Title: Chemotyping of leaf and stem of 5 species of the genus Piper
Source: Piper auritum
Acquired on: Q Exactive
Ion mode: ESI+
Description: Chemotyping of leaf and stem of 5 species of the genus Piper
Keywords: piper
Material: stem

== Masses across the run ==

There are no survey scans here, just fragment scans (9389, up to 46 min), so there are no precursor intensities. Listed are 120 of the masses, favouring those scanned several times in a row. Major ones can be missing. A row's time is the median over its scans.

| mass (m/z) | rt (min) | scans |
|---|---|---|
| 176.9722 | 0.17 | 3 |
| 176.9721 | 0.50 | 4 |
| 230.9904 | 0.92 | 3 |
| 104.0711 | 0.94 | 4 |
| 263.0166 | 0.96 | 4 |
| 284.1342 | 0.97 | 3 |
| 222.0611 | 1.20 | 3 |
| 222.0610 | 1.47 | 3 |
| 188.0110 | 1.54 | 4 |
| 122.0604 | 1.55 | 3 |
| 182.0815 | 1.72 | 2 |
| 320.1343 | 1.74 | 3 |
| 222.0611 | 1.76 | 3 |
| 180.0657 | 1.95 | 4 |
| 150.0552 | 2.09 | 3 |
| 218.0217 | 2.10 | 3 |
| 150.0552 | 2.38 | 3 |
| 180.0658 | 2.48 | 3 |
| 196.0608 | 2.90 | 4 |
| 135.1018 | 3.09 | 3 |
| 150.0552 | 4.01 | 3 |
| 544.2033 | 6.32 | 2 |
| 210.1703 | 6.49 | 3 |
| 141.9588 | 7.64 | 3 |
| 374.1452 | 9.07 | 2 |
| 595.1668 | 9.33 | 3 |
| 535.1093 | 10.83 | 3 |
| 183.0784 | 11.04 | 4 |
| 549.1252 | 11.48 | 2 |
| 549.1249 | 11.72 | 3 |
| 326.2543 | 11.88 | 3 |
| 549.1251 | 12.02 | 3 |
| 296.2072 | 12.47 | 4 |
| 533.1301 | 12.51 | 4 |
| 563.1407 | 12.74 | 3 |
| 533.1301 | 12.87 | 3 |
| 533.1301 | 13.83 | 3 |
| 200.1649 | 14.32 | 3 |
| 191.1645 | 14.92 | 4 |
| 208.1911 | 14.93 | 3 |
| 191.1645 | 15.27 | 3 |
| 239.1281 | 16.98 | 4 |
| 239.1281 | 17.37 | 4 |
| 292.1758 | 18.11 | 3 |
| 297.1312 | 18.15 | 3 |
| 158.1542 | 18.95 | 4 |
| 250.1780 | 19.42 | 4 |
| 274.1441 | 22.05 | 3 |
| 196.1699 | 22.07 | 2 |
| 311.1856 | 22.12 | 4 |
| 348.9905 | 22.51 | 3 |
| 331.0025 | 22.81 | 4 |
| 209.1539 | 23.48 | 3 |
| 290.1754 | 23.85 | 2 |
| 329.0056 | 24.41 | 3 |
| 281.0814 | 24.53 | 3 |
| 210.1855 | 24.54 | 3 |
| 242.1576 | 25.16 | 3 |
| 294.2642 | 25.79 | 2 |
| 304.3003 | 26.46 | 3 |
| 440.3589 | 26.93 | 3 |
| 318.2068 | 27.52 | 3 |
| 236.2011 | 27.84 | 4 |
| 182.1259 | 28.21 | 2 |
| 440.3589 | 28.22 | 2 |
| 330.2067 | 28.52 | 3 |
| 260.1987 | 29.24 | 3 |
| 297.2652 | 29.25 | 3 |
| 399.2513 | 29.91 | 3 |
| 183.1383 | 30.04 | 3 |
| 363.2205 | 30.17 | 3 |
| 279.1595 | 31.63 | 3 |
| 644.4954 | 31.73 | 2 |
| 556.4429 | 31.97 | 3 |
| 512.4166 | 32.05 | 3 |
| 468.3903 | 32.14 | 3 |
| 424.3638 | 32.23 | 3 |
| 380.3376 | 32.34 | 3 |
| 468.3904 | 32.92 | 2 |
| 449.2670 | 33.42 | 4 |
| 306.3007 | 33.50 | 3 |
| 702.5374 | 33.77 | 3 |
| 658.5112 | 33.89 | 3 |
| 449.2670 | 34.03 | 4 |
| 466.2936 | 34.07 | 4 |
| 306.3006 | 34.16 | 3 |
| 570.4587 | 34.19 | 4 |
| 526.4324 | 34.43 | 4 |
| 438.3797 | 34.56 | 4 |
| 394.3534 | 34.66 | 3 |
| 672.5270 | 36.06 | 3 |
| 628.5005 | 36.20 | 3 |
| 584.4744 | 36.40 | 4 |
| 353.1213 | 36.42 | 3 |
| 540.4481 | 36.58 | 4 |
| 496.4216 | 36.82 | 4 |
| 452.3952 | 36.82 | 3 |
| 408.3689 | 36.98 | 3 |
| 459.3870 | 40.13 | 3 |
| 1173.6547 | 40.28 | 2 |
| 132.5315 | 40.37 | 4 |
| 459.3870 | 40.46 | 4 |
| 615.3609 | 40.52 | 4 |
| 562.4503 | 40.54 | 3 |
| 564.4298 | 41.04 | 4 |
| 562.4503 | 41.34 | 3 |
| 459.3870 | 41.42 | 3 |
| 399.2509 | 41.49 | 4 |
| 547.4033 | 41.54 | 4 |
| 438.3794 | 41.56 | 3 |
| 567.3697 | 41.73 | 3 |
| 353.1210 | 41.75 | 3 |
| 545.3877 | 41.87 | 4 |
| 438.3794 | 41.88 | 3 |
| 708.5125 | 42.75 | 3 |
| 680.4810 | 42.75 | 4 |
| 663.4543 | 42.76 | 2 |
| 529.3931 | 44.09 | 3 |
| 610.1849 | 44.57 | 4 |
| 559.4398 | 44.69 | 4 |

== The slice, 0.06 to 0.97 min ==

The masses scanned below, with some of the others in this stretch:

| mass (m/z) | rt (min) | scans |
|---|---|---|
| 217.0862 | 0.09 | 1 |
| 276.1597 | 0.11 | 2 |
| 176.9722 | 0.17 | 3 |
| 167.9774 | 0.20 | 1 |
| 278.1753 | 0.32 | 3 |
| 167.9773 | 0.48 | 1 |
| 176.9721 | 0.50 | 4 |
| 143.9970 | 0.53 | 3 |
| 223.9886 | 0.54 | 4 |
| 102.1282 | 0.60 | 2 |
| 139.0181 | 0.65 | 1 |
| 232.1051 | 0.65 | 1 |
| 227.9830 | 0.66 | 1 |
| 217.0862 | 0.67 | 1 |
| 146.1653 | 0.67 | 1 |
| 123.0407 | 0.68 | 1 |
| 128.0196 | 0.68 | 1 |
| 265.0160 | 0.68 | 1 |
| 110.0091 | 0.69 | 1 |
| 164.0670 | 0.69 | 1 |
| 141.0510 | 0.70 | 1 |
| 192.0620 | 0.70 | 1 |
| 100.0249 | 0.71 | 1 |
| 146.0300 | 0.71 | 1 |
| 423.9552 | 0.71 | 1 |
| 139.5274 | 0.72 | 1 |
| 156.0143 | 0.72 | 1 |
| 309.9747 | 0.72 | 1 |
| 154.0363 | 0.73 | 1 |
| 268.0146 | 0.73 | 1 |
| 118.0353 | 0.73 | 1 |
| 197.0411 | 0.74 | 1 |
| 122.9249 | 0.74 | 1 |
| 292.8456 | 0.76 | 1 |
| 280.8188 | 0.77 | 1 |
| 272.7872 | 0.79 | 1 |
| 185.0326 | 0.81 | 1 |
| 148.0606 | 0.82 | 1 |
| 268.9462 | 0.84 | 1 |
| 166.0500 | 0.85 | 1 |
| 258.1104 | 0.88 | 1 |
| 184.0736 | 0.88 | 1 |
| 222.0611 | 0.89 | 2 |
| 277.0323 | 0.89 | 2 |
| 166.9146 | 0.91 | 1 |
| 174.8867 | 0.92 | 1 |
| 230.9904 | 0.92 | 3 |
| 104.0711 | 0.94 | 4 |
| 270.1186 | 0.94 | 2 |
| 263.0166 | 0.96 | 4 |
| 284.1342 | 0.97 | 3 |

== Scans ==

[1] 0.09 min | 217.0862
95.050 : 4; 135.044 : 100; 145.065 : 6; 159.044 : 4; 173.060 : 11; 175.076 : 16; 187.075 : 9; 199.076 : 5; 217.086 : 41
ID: Composition C13H13O3+; not identified further. Estimated probability 1.00. Likely class: Benzodioxoles.
Peak assignments: 95.050 C6H7O+ | 135.044 C8H7O2+ (loss of C5H6O) | 145.065 C10H9O+ (loss of C3H4O2) | 159.044 C10H7O2+ (loss of C3H6O) | 173.060 C11H9O2+ (loss of C2H4O) | 175.076 C11H11O2+ (loss of C2H2O) | 187.075 C12H11O2+ (loss of CH2O) | 199.076 C13H11O2+ (loss of H2O) | 217.086 precursor

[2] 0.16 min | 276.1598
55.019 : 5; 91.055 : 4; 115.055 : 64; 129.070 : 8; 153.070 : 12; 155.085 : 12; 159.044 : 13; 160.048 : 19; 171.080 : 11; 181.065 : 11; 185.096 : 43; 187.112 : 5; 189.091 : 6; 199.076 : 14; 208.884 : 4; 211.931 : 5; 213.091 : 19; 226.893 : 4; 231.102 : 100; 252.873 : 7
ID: Composition C16H22NO3+; not identified further. Estimated probability 0.99.
Peak assignments: 55.019 C3H3O+ | 91.055 C7H7+ | 115.055 C9H7+ | 129.070 C10H9+ | 155.085 C12H11+ | 159.044 C10H7O2+ | 171.080 C12H11O+ | 181.065 C13H9O+ | 185.096 C13H13O+ (loss of C3H9NO2) | 187.112 C13H15O+ (loss of C3H7NO2) | 189.091 C12H13O2+ (loss of C4H9NO) | 199.076 C13H11O2+ | 213.091 C14H13O2+ | 231.102 C14H15O3+ (loss of C2H7N)

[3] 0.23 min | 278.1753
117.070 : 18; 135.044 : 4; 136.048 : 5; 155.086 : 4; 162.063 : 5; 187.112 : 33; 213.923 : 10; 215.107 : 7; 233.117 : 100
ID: Composition C16H24NO3+; not identified further. Estimated probability 0.99.
Peak assignments: 117.070 C9H9+ | 135.044 C8H7O2+ | 187.112 C13H15O+ (loss of C3H9NO2) | 215.107 C14H15O2+ | 233.117 C14H17O3+ (loss of C2H7N)

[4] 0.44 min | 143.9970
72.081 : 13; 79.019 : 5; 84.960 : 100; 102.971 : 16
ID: Reads as calcium adduct ion (CaC3H6NO3+). Estimated probability 0.58.

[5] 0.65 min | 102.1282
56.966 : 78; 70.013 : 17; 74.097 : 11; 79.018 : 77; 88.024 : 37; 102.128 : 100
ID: Tentative composition C6H16N+. This spectrum alone may not be enough to confirm it. Much of the strong signal is not assigned to this ion.

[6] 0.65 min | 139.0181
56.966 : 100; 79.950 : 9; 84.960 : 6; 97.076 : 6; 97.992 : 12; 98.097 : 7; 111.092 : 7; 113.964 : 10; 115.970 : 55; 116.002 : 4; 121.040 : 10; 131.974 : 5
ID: Formula: undetermined. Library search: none.

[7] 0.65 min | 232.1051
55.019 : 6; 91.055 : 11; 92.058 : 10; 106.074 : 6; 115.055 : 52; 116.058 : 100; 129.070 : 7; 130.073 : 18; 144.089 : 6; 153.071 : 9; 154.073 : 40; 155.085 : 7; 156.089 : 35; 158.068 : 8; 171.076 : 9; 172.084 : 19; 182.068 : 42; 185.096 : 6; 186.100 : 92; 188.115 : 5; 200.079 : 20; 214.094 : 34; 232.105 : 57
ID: Composition C14H15O3+; not identified further. The selected precursor is its M+1 isotope peak.

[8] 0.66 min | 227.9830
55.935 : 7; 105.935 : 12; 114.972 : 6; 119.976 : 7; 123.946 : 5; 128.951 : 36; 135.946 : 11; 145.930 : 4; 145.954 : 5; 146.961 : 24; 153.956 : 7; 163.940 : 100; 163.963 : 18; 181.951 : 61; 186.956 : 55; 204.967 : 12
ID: Reads as inorganic or metal-containing ion. Estimated probability 0.80.

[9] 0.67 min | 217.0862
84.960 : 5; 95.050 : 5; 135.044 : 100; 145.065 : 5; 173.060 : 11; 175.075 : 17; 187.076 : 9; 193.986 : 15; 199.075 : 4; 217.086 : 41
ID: Composition C13H13O3+; not identified further. Estimated probability 1.00. Likely class: Benzodioxoles.
Peak assignments: 95.050 C6H7O+ | 135.044 C8H7O2+ (loss of C5H6O) | 145.065 C10H9O+ (loss of C3H4O2) | 173.060 C11H9O2+ (loss of C2H4O) | 175.075 C11H11O2+ (loss of C2H2O) | 187.076 C12H11O2+ (loss of CH2O) | 199.075 C13H11O2+ (loss of H2O) | 217.086 precursor

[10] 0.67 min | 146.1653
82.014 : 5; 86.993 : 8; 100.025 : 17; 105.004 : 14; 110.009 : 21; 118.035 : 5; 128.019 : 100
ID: Composition C7H20N3+; not identified further. Much of the strong signal is not assigned to this ion.

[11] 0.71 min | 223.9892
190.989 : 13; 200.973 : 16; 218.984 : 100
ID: Reads as metal adduct ion. Estimated probability 0.58.

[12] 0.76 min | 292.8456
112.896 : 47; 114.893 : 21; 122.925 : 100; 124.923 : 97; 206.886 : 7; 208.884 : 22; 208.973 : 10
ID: Reads as inorganic or metal-containing ion. Estimated probability 0.80.

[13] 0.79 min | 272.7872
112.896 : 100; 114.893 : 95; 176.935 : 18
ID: Reads as inorganic or metal-containing ion. Estimated probability 0.80.

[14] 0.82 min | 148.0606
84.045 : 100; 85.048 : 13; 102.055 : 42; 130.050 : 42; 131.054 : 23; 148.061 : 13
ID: Neutral formula C5H9NO4 ([M+H]+); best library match glutamic acid, SMILES NC(CCC(=O)O)C(=O)O. Compound class: Organic acids and derivatives > Carboxylic acids and derivatives.
Peak assignments: 84.045 C4H6NO+ (loss of CH2O2 + H2O) | 102.055 C4H8NO2+ (loss of CH2O2) | 130.050 C5H8NO3+ (loss of H2O) | 148.061 precursor

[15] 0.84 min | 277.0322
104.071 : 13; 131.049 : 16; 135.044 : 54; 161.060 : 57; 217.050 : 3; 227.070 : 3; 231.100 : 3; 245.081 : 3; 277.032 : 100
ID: Tentative composition C8H14KO8+. Another ion of the same compound would help confirm this.

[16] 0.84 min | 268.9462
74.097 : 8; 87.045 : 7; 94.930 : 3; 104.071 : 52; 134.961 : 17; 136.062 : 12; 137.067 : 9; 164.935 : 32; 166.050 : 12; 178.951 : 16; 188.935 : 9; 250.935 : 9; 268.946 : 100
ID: Losses from the precursor: H2O to 250.935. Formula: undetermined. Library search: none.

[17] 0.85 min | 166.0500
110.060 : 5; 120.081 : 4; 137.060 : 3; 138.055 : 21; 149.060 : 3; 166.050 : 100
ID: Composition C8H8NO3+; not identified further. Estimated probability 1.00.
Peak assignments: 110.060 C6H8NO+ (loss of C2O2) | 138.055 C7H8NO2+ (loss of CO) | 166.050 precursor

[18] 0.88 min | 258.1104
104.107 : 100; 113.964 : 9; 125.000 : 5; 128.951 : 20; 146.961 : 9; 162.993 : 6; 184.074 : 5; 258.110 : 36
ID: Tentative composition C8H21NO6P+. A better scan would help confirm this. Estimated probability 0.89.
Peak assignments: 104.107 C5H14NO+ | 125.000 C2H6O4P+ | 184.074 C5H15NO4P+ (loss of C3H6O2) | 258.110 precursor

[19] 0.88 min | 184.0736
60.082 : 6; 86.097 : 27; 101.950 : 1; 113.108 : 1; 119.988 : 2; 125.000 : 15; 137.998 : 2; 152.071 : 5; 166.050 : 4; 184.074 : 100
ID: [M]+ of Phosphocholine (C5H15NO4P); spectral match. C(COP(=O)(O)O)[N+](C)(C)C. Compound class: Organonitrogen compounds.
Peak assignments: 60.082 C3H10N+ protonated trimethylamine | 86.097 C5H12N+ (loss of H3PO4) | 125.000 C2H6O4P+ (loss of C3H9N) | 184.074 precursor

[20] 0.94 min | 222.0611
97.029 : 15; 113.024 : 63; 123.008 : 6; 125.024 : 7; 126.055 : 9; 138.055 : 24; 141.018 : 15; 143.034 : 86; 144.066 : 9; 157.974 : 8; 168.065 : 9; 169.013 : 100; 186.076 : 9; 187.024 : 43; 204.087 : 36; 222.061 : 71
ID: Ion C7H12NO7+, likely [M+NH4]+ of C7H8O7; structure open. Estimated probability 0.92.
Peak assignments: 97.029 C5H5O2+ | 113.024 C5H5O3+ | 125.024 C6H5O3+ | 141.018 C6H5O4+ | 143.034 C6H7O4+ (loss of CH5NO3) | 169.013 C7H5O5+ (loss of 2 H2O + NH3) | 187.024 C7H7O6+ (loss of H2O + NH3) | 222.061 precursor

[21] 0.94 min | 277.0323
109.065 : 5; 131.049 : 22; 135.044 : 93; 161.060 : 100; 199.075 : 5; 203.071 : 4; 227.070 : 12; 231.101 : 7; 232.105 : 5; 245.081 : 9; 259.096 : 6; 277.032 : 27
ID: Composition C8H14KO8+; not identified further. Another ion of the same compound would help confirm this.

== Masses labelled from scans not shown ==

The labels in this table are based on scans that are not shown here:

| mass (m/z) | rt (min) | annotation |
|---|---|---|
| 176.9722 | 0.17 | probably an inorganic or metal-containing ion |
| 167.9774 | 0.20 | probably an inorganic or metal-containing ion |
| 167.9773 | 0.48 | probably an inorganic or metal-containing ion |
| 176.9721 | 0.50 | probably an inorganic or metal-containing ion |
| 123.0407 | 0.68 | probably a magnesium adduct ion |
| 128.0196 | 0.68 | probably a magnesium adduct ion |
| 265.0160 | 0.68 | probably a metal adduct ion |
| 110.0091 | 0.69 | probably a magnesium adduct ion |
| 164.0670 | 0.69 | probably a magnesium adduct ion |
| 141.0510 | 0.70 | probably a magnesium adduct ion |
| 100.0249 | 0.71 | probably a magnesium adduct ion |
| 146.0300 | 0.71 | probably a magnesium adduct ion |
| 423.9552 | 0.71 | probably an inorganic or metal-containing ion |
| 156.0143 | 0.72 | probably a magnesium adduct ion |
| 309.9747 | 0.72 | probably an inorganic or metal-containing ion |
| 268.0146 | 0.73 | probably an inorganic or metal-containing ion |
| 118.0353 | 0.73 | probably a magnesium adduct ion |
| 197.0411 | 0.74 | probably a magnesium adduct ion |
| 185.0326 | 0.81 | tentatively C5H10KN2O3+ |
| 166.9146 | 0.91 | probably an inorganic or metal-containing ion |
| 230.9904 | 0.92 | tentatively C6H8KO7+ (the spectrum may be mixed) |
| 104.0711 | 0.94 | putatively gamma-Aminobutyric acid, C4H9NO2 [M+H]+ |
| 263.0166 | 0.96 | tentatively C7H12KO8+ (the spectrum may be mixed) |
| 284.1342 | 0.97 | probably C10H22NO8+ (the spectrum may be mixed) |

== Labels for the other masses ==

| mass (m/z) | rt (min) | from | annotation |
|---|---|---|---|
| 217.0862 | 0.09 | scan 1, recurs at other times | C13H13O3+ (perhaps background, or a peak's tail) |
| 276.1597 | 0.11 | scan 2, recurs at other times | C16H22NO3+ (perhaps background, or a peak's tail) |
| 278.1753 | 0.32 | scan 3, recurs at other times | C16H24NO3+ (perhaps background, or a peak's tail) |
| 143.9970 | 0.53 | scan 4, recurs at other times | probably a calcium adduct ion (perhaps background, or a peak's tail) |
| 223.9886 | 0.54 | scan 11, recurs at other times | probably a metal adduct ion (perhaps background, or a peak's tail) |
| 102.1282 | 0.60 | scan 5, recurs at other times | tentatively C6H16N+ (the spectrum may be mixed) (perhaps background, or a peak's tail) |
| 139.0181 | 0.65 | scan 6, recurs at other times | unassigned (perhaps background, or a peak's tail) |
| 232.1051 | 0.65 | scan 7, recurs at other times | perhaps an isotope peak of C14H15O3+ (perhaps background, or a peak's tail) |
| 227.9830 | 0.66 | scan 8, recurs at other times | probably an inorganic or metal-containing ion (perhaps background, or a peak's tail) |
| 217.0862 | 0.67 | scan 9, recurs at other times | C13H13O3+ (perhaps background, or a peak's tail) |
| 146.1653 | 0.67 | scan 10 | probably C7H20N3+ (the spectrum may be mixed) |
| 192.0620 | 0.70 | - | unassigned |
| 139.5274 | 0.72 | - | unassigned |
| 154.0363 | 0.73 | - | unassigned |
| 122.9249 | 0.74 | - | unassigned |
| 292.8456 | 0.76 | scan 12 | probably an inorganic or metal-containing ion |
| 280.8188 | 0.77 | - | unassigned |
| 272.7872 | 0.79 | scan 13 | probably an inorganic or metal-containing ion |
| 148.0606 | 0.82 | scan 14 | putatively glutamic acid, C5H9NO4 [M+H]+ |
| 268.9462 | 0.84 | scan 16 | unassigned |
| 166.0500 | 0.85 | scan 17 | C8H8NO3+ |
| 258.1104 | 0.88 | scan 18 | tentatively C8H21NO6P+ |
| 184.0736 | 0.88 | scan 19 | putatively Phosphocholine, C5H15NO4P [M]+ |
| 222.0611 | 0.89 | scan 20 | probably C7H8O7 [M+NH4]+ |
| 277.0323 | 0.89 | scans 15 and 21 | tentatively C8H14KO8+ |
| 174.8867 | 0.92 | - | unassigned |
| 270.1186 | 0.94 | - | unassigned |